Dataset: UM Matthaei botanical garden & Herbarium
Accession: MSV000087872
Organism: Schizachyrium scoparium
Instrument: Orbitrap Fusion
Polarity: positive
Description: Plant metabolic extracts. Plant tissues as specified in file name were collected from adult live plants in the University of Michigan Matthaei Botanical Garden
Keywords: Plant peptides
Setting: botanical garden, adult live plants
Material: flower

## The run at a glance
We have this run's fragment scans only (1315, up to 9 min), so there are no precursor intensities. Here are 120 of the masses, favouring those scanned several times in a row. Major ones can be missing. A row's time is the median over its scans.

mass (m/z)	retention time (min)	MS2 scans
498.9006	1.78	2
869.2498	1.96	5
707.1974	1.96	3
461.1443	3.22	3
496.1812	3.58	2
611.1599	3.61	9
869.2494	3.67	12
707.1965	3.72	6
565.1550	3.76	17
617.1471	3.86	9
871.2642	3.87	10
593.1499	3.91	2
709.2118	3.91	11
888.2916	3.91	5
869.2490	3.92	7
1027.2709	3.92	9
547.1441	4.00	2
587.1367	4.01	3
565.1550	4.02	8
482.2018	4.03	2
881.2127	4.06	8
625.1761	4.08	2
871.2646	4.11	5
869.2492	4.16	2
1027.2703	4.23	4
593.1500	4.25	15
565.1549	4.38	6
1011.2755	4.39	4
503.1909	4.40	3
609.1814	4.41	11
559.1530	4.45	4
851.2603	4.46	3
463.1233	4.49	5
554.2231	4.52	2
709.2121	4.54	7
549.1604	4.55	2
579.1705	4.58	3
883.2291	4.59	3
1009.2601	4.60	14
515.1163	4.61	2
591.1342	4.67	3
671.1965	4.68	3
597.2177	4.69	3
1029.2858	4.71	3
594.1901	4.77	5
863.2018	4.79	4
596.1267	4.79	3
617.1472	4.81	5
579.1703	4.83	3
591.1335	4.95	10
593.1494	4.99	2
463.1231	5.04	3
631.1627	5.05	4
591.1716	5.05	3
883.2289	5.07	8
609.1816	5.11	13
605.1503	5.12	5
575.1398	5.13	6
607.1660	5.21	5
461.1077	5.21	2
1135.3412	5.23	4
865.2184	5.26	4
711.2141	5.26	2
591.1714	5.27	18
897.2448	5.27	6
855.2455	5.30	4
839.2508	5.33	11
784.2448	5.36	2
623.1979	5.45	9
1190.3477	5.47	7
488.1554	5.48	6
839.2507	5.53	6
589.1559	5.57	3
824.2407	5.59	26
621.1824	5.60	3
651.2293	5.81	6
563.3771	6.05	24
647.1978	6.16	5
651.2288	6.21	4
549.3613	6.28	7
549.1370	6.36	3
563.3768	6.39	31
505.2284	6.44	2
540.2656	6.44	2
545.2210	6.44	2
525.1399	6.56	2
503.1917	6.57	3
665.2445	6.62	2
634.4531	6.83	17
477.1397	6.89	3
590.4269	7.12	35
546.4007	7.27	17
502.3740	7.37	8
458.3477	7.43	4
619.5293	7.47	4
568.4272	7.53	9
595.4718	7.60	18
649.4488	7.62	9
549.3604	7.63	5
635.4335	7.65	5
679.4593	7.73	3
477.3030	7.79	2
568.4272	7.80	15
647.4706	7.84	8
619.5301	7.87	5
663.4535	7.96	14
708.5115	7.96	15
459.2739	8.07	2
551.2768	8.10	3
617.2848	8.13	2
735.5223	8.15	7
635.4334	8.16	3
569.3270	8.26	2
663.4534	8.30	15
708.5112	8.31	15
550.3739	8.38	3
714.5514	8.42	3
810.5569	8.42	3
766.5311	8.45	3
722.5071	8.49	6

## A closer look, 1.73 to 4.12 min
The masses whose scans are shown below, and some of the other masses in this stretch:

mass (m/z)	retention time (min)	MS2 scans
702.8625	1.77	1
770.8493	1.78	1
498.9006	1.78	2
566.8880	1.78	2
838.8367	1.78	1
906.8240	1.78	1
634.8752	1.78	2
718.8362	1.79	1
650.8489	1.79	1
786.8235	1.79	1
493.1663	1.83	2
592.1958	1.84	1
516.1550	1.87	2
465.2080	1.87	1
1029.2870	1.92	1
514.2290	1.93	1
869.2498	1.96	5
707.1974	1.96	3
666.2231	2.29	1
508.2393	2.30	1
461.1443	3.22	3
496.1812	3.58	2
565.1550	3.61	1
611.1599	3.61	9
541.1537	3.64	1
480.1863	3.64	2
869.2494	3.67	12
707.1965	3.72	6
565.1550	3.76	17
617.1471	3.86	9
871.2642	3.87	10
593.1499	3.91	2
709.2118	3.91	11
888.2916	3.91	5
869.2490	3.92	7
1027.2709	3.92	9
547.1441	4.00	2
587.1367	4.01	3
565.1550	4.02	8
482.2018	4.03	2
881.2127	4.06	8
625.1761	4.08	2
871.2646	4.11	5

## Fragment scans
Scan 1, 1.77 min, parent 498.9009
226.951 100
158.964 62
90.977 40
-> Reads as salt cluster ion.

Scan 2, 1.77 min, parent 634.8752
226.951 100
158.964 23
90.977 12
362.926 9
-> Reads as salt cluster ion.

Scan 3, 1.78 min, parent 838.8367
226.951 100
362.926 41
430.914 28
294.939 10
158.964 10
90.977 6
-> Reads as salt cluster ion.

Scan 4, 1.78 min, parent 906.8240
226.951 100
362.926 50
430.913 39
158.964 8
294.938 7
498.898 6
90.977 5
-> Reads as salt cluster ion.

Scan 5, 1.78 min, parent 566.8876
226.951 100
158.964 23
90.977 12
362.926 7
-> Reads as salt cluster ion.

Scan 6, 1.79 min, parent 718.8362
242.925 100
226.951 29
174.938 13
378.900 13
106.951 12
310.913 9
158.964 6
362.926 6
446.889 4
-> Likely salt cluster ion: C10H10O20Na10K+.

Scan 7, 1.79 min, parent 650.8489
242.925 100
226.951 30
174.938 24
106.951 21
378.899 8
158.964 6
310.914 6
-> Reads as inorganic or metal-containing ion.

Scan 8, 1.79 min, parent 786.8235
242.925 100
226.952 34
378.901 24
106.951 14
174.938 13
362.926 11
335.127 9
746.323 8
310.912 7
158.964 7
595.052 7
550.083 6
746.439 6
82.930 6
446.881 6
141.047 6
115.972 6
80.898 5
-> Likely salt cluster ion: C11H7O18F6Na9K+.

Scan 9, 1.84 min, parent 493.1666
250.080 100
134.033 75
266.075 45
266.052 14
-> Candidate ion formulas, none certain: C19H29N2O13+, score 0.37.

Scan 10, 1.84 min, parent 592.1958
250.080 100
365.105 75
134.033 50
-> Candidate ion formulas, none certain: C27H34N3O10S+, score 0.09.

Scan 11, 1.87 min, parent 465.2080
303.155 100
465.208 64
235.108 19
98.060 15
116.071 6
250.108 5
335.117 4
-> Tentatively COC1=C(NC(CCC(N)=O)COC2OC(CO)C(O)C(O)C2O)CC(O)(CO)CC1=O or a related isomer (C19H32N2O11, [M+H]+).
Peak assignments: m/z 98.060 C5H8NO+ | m/z 116.071 C5H10NO2+ | m/z 235.108 C12H15N2O3+ | m/z 250.108 C13H16NO4+ | m/z 303.155 C13H23N2O6+ (loss of C6H10O5) | m/z 465.208 C19H33N2O11+ precursor
Possible structures for C19H32N2O11 [M+H]+ (probability): COC1=C(NC(CCC(N)=O)COC2OC(CO)C(O)C(O)C2O)CC(O)(CO)CC1=O, p=0.38 | COC1=C(NC(CCC(N)=O)COC2C(CO)OC(O)C(O)C2O)CC(O)(CO)CC1=O, p=0.18 | COC1=C(NC(CO)CCC(N)=O)CC(CO)(OC2C(CO)OC(O)C(O)C2O)CC1=O, p=0.03 | other, p=0.41

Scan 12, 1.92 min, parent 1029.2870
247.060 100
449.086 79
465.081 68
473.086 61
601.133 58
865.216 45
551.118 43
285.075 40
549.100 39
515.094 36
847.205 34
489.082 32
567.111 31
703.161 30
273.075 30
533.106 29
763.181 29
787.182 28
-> C48H53O25+; most likely C48H52O25 as [M+H]+. No structure assigned.
Peak assignments: m/z 247.060 C13H11O5+ | m/z 273.075 C15H13O5+ | m/z 285.075 C16H13O5+ | m/z 449.086 C24H17O9+ | m/z 465.081 C24H17O10+ | m/z 473.086 C26H17O9+ | m/z 489.082 C26H17O10+ | m/z 567.111 C28H23O13+ | m/z 601.133 C32H25O12+ | m/z 763.181 C27H39O25+ | m/z 787.182 C29H39O25+ | m/z 847.205 C42H39O19+ (loss of C6H14O6) | m/z 865.216 C42H41O20+ (loss of C6H12O5)

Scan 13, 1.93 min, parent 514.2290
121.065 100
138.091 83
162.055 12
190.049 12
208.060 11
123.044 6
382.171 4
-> The ion is C24H36NO11+. A better scan would help confirm this.
Peak assignments: m/z 121.065 C8H9O+ | m/z 123.044 C7H7O2+ | m/z 162.055 C9H8NO2+ | m/z 190.049 C10H8NO3+ | m/z 208.060 C10H10NO4+ | m/z 382.171 C15H28NO10+ (loss of C9H8O)

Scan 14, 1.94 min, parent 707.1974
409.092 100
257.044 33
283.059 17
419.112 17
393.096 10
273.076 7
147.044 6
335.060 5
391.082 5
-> C36H35O15+; most likely C36H34O15 as [M+H]+. No structure assigned.
Peak assignments: m/z 147.044 C9H7O2+ | m/z 257.044 C14H9O5+ | m/z 273.076 C15H13O5+ | m/z 283.059 C16H11O5+ | m/z 335.060 C12H15O11+ | m/z 391.082 C22H15O7+ | m/z 393.096 C22H17O7+ | m/z 409.092 C22H17O8+ | m/z 419.112 C24H19O7+
Possible structures for C36H34O15 [M+H]+ (probability): OCC1OC(OC2=Cc3c(O)cc(O)c(C4c5c(O)cc(O)cc5OC(c5ccc(O)cc5)C4O)c3OC2c2ccc(O)cc2)C(O)C(O)C1O, p=0.12 | OCC1OC(OC2C3c4c(O)cc(O)cc4OC2(c2ccc(O)cc2)Oc2cc(O)c4c(c23)OC(c2ccc(O)cc2)C(O)C4)C(O)C(O)C1O (in silico), p=0.07 | OCC1OC(OC2Cc3c(O)cc4c(c3OC2c2ccc(O)cc2)C2c3c(O)cc(O)cc3OC(c3ccc(O)cc3)(O4)C2O)C(O)C(O)C1O, p=0.06 | other, p=0.75

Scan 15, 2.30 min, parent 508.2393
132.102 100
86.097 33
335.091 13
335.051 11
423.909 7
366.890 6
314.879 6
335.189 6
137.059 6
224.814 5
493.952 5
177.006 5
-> Small ions: 132.102 C6H14NO2+, 86.097 C5H12N+.

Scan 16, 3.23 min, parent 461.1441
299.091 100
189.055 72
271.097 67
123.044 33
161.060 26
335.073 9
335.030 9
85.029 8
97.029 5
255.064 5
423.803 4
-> The ion is C23H25O10+.
Peak assignments: m/z 85.029 C4H5O2+ | m/z 97.029 C5H5O2+ | m/z 123.044 C7H7O2+ | m/z 161.060 C10H9O2+ | m/z 189.055 C11H9O3+ | m/z 271.097 C16H15O4+ (loss of C7H10O6) | m/z 299.091 C17H15O5+ (loss of C6H10O5)

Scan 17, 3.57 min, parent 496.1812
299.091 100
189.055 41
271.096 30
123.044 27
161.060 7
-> C23H30NO11+; most likely C23H26O11 as [M+NH4]+. No structure assigned.
Peak assignments: m/z 123.044 C7H7O2+ | m/z 161.060 C10H9O2+ | m/z 189.055 C11H9O3+ | m/z 271.096 C16H15O4+ | m/z 299.091 C17H15O5+ (loss of C6H15NO6)
Possible structures for C23H26O11 [M+NH4]+ (probability): Nyasicoside, OCC1OC(OC(CC#Cc2ccc(O)c(O)c2)C(O)c2ccc(O)c(O)c2)C(O)C(O)C1O, p=0.12 | other, p=0.88

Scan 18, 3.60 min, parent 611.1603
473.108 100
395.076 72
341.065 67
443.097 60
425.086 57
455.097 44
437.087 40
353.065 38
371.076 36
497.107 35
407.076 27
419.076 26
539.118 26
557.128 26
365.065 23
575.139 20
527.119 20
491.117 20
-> The ion is C27H31O16+.
Peak assignments: m/z 341.065 C18H13O7+ | m/z 353.065 C19H13O7+ | m/z 371.076 C19H15O8+ | m/z 443.097 C22H19O10+ (loss of C5H12O6) | m/z 473.108 C23H21O11+ (loss of C4H10O5) | m/z 491.117 C23H23O12+ (loss of C4H8O4) | m/z 497.107 C25H21O11+ | m/z 527.119 C26H23O12+ | m/z 539.118 C27H23O12+ | m/z 557.128 C27H25O13+ (loss of 3 H2O) | m/z 575.139 C27H27O14+ (loss of 2 H2O)

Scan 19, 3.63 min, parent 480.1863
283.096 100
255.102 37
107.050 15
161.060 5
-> C23H30NO10+; most likely C23H26O10 as [M+NH4]+. No structure assigned.
Peak assignments: m/z 107.050 C7H7O+ | m/z 161.060 C10H9O2+ | m/z 255.102 C16H15O3+ | m/z 283.096 C17H15O4+ (loss of C6H15NO6)

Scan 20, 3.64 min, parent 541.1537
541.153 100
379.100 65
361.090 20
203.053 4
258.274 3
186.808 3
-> Likely Sibiricose A5, COc1cc(C=CC(=O)OC2C(O)C(CO)OC2(CO)OC2OC(CO)C(O)C(O)C2O)ccc1O or a close isomer (C22H30O14, [M+Na]+).
Peak assignments: m/z 203.053 C6H12NaO6+ | m/z 361.090 C16H18NaO8+ (loss of C6H12O6) | m/z 379.100 C16H20NaO9+ (loss of C6H10O5) | m/z 541.153 C22H30NaO14+ precursor
Possible structures for C22H30O14 [M+Na]+ (probability): Sibiricose A5, COc1cc(C=CC(=O)OC2C(O)C(CO)OC2(CO)OC2OC(CO)C(O)C(O)C2O)ccc1O, p=0.08 | COc1cc(C=CC(=O)OCC2OC(CO)(OC3OC(CO)C(O)C(O)C3O)C(O)C2O)ccc1O, p=0.04 | other, p=0.88

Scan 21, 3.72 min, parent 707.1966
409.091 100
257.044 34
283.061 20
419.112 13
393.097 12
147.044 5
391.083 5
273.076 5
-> C36H35O15+; most likely C36H34O15 as [M+H]+. No structure assigned.
Peak assignments: m/z 147.044 C9H7O2+ | m/z 257.044 C14H9O5+ | m/z 273.076 C15H13O5+ | m/z 283.061 C16H11O5+ | m/z 391.083 C22H15O7+ | m/z 393.097 C22H17O7+ | m/z 409.091 C22H17O8+ | m/z 419.112 C24H19O7+
Possible structures for C36H34O15 [M+H]+ (probability): OCC1OC(OC2=Cc3c(O)cc(O)c(C4c5c(O)cc(O)cc5OC(c5ccc(O)cc5)C4O)c3OC2c2ccc(O)cc2)C(O)C(O)C1O, p=0.12 | OCC1OC(OC2C3c4c(O)cc(O)cc4OC2(c2ccc(O)cc2)Oc2cc(O)c4c(c23)OC(c2ccc(O)cc2)C(O)C4)C(O)C(O)C1O (in silico), p=0.07 | OCC1OC(OC2Cc3c(O)cc4c(c3OC2c2ccc(O)cc2)C2c3c(O)cc(O)cc3OC(c3ccc(O)cc3)(O4)C2O)C(O)C(O)C1O, p=0.06 | other, p=0.75

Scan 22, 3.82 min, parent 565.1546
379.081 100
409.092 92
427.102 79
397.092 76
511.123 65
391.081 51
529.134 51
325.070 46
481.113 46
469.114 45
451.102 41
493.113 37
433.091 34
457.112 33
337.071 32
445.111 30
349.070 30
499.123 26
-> The ion is C26H29O14+. Class: Flavonoids.
Peak assignments: m/z 325.070 C18H13O6+ | m/z 337.071 C19H13O6+ | m/z 397.092 C21H17O8+ (loss of C5H12O6) | m/z 427.102 C22H19O9+ (loss of C4H10O5) | m/z 433.091 C24H17O8+ | m/z 445.111 C22H21O10+ (loss of C4H8O4) | m/z 451.102 C24H19O9+ | m/z 457.112 C23H21O10+ (loss of C3H8O4) | m/z 469.114 C24H21O10+ | m/z 481.113 C25H21O10+ | m/z 493.113 C26H21O10+ | m/z 499.123 C25H23O11+ | m/z 511.123 C26H23O11+ (loss of 3 H2O) | m/z 529.134 C26H25O12+ (loss of 2 H2O)

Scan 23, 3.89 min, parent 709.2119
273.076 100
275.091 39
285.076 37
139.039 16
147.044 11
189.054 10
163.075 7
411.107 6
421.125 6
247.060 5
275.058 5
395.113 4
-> C36H37O15+; most likely C36H36O15 as [M+H]+. No structure assigned. Class: Flavonoids.
Peak assignments: m/z 139.039 C7H7O3+ | m/z 147.044 C9H7O2+ | m/z 163.075 C10H11O2+ | m/z 189.054 C11H9O3+ | m/z 247.060 C13H11O5+ | m/z 273.076 C15H13O5+ | m/z 275.091 C15H15O5+ | m/z 285.076 C16H13O5+ | m/z 395.113 C22H19O7+ | m/z 411.107 C22H19O8+
Possible structures for C36H36O15 [M+H]+ (probability): OCC1OC(Oc2cc(O)cc3c2C(c2c(O)cc(O)c4c2OC(c2ccc(O)c(O)c2)CC4)CC(c2ccc(O)c(O)c2)O3)C(O)C(O)C1O (in silico), p=0.12 | other, p=0.88

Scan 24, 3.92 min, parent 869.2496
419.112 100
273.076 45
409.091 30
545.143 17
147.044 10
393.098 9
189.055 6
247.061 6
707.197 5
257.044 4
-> C42H45O20+; most likely C42H44O20 as [M+H]+. No structure assigned.
Peak assignments: m/z 147.044 C9H7O2+ | m/z 189.055 C11H9O3+ | m/z 247.061 C13H11O5+ | m/z 257.044 C14H9O5+ | m/z 273.076 C15H13O5+ | m/z 393.098 C22H17O7+ | m/z 409.091 C22H17O8+ | m/z 419.112 C24H19O7+ | m/z 545.143 C30H25O10+ | m/z 707.197 C36H35O15+ (loss of C6H10O5)
Possible structures for C42H44O20 [M+H]+ (probability): O=C1CC(c2ccc(O)cc2)Oc2c1c(OC1OC(CO)C(O)C(O)C1O)cc(O)c2C1CC(c2ccc(O)c(O)c2)Oc2cc(O)cc(OC3OC(CO)C(O)C(O)C3O)c21 (in silico), p=0.06 | O=C(c1c(O)cc(O)cc1OC1OC(CO)C(O)C(O)C1O)C1C(c2ccc(O)cc2)C(C(=O)c2c(O)cc(O)cc2OC2OC(CO)C(O)C(O)C2O)C1c1ccc(O)cc1, p=0.04 | O=C1CC(c2ccc(O)cc2)Oc2c1c(OC1OC(CO)C(O)C(O)C1O)cc(O)c2C1c2c(O)cc(OC3OC(CO)C(O)C(O)C3O)cc2OC(c2ccc(O)cc2)C1O, p=0.04 | other, p=0.86

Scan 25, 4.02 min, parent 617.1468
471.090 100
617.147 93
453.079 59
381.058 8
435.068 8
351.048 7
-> Likely 2''-O-rhamnosylisoorietin, CC1OC(OC2C(c3c(O)cc4oc(-c5ccc(O)c(O)c5)cc(=O)c4c3O)OC(CO)C(O)C2O)C(O)C(O)C1O or a close isomer (C27H30O15, [M+Na]+).
Peak assignments: m/z 351.048 C17H12NaO7+ | m/z 381.058 C18H14NaO8+ | m/z 435.068 C21H16NaO9+ (loss of C6H14O6) | m/z 453.079 C21H18NaO10+ (loss of C6H12O5) | m/z 471.090 C21H20NaO11+ (loss of C6H10O4) | m/z 617.147 C27H30NaO15+ precursor
Possible structures for C27H30O15 [M+Na]+ (probability): 2''-O-rhamnosylisoorietin, CC1OC(OC2C(c3c(O)cc4oc(-c5ccc(O)c(O)c5)cc(=O)c4c3O)OC(CO)C(O)C2O)C(O)C(O)C1O, p=0.26 | Orientin 2''-O-rhamnoside, CC1OC(OC2C(c3c(O)cc(O)c4c(=O)cc(-c5ccc(O)c(O)c5)oc34)OC(CO)C(O)C2O)C(O)C(O)C1O, p=0.06 | CC1OC(OC2C(c3c(O)cc(O)c4c(=O)c(O)c(-c5ccc(O)cc5)oc34)OC(CO)C(O)C2O)C(O)C(O)C1O, p=0.03 | other, p=0.65

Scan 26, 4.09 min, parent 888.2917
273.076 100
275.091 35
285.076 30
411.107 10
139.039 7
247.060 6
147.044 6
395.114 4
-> C42H50NO20+; most likely C42H46O20 as [M+NH4]+. No structure assigned. Class: Flavonoids.
Peak assignments: m/z 139.039 C7H7O3+ | m/z 147.044 C9H7O2+ | m/z 247.060 C13H11O5+ | m/z 273.076 C15H13O5+ | m/z 275.091 C15H15O5+ | m/z 285.076 C16H13O5+ | m/z 395.114 C22H19O7+ | m/z 411.107 C22H19O8+

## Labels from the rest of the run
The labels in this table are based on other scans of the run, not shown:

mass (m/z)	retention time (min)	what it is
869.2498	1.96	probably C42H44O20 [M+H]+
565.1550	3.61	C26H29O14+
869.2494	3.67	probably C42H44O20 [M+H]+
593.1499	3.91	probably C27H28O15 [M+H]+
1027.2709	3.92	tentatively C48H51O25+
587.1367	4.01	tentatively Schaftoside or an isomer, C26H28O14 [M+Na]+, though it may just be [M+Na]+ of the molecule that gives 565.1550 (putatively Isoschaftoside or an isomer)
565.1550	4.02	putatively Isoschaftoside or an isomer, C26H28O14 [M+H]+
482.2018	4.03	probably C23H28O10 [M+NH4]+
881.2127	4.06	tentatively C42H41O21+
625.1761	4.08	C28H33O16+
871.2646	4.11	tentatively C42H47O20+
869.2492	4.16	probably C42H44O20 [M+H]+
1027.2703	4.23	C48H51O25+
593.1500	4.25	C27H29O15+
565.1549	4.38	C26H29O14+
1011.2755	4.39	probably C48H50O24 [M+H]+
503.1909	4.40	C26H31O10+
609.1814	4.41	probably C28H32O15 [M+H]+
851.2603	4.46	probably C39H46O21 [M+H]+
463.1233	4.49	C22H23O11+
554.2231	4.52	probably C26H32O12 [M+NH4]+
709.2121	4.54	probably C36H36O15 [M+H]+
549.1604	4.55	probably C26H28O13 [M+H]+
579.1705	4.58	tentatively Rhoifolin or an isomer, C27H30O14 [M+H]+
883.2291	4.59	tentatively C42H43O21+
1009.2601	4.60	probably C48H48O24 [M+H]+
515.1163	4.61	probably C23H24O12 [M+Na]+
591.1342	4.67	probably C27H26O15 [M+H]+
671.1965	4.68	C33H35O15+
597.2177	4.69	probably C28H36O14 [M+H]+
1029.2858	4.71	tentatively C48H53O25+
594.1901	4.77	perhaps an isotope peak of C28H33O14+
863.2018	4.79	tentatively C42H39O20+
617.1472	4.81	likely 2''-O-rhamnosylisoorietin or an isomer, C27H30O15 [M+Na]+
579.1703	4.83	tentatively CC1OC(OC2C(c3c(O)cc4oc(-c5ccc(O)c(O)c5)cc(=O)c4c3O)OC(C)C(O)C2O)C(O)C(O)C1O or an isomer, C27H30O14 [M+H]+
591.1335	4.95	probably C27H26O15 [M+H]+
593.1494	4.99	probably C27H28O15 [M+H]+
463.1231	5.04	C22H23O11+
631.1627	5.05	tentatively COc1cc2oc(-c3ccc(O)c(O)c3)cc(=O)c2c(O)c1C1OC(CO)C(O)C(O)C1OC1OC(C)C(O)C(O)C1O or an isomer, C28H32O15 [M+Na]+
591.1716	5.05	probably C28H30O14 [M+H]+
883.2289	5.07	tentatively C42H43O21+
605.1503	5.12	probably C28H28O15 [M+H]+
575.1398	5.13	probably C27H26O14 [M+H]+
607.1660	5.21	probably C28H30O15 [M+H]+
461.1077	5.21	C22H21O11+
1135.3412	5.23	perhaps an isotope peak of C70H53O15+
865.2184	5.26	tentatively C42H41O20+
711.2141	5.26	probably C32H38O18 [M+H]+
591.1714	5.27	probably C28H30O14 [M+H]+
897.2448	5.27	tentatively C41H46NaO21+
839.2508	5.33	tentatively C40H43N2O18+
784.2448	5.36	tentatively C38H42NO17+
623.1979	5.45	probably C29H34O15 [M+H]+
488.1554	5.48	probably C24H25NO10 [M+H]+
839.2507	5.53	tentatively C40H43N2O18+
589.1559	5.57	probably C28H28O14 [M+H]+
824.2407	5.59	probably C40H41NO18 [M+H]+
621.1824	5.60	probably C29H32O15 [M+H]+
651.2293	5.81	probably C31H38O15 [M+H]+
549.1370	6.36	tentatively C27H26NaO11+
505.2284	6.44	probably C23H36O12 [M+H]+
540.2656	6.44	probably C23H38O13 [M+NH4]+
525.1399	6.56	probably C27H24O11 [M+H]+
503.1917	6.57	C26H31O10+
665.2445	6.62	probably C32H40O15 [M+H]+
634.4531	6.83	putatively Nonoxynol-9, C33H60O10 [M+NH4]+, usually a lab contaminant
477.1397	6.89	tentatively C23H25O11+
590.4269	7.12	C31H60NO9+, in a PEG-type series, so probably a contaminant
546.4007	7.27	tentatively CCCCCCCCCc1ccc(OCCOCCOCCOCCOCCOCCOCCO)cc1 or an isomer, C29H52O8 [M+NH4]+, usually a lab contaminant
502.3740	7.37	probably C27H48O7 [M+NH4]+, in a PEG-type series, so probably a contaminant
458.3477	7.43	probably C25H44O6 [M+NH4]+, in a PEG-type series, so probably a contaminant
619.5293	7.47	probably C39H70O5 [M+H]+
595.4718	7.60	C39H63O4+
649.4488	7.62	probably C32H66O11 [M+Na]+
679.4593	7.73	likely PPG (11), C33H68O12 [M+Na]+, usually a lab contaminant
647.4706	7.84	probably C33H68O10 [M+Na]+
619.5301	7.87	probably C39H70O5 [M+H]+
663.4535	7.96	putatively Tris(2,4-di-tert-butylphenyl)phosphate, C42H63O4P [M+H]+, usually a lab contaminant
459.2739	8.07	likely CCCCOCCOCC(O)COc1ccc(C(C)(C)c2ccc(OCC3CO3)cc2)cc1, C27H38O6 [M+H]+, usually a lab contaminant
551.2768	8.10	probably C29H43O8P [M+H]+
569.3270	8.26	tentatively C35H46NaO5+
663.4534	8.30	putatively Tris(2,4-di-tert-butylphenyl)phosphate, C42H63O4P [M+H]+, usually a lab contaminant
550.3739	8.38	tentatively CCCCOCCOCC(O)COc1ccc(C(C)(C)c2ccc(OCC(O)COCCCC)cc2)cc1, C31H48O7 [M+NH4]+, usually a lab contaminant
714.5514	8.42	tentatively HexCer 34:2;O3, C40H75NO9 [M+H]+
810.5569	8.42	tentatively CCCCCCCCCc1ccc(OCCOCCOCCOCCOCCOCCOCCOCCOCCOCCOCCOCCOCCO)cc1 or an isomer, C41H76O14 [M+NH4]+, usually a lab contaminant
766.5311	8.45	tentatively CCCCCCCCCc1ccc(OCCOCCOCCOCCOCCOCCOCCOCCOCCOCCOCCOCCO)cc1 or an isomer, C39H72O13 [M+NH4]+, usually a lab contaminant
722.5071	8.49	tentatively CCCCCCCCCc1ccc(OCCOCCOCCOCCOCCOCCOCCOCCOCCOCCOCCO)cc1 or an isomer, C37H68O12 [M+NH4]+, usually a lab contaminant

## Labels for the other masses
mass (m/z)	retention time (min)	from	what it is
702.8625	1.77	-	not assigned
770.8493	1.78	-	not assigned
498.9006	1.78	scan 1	probably a salt cluster ion
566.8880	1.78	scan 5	probably a salt cluster ion
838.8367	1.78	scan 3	probably a salt cluster ion
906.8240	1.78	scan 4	probably a salt cluster ion
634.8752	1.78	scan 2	probably a salt cluster ion
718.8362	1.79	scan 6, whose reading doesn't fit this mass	not assigned
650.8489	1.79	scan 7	probably an inorganic or metal-containing ion
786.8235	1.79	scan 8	probably a salt cluster ion
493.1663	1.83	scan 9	not assigned
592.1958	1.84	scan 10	not assigned
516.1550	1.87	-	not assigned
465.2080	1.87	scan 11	tentatively COC1=C(NC(CCC(N)=O)COC2OC(CO)C(O)C(O)C2O)CC(O)(CO)CC1=O or an isomer, C19H32N2O11 [M+H]+
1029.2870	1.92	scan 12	probably C48H52O25 [M+H]+
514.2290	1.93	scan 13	probably C24H36NO11+
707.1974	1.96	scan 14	probably C36H34O15 [M+H]+
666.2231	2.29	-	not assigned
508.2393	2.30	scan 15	not assigned
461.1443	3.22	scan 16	C23H25O10+
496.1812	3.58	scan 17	probably C23H26O11 [M+NH4]+
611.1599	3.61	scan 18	C27H31O16+
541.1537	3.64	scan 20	likely Sibiricose A5 or an isomer, C22H30O14 [M+Na]+
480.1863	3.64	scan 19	probably C23H26O10 [M+NH4]+
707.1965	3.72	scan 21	probably C36H34O15 [M+H]+
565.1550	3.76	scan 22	C26H29O14+
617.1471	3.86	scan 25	likely 2''-O-rhamnosylisoorietin or an isomer, C27H30O15 [M+Na]+
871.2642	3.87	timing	probably [M+H]+ of the molecule that gives 888.2916 (C42H46O20)
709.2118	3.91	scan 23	probably C36H36O15 [M+H]+
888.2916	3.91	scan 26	probably C42H46O20 [M+NH4]+
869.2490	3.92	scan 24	probably C42H44O20 [M+H]+
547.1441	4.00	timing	probably [M+H-H2O]+ of the molecule that gives 565.1550 (putatively Isoschaftoside or an isomer)
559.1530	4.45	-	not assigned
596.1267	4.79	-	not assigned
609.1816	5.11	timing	probably [M+H]+ of the molecule that gives 631.1627 (C28H32O15)
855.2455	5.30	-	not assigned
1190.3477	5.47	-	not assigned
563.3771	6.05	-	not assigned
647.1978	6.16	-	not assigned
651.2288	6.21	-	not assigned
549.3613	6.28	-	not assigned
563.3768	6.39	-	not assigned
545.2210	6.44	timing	probably [M+Na]+ of the molecule that gives 540.2656 (C23H38O13)
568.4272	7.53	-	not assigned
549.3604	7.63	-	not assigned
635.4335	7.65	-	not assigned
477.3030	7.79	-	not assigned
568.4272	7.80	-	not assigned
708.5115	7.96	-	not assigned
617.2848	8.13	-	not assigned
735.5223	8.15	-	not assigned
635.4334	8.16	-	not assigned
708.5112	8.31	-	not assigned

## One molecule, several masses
- At 3.91 min, 2 masses probably come from one molecule, C42H46O20: 888.2916 [M+NH4]+ and 871.2642 [M+H]+.
- At 4.02 min, 2 masses probably come from one molecule, putatively Isoschaftoside or an isomer (C26H28O14): 565.1550 [M+H]+ and 547.1441 [M+H-H2O]+.
- At 5.05 min, 2 masses probably come from one molecule, tentatively COc1cc2oc(-c3ccc(O)c(O)c3)cc(=O)c2c(O)c1C1OC(CO)C(O)C(O)C1OC1OC(C)C(O)C(O)C1O or an isomer (C28H32O15): 631.1627 [M+Na]+ and 609.1816 [M+H]+.
- At 6.44 min, 2 masses probably come from one molecule, C23H38O13: 540.2656 [M+NH4]+ and 545.2210 [M+Na]+.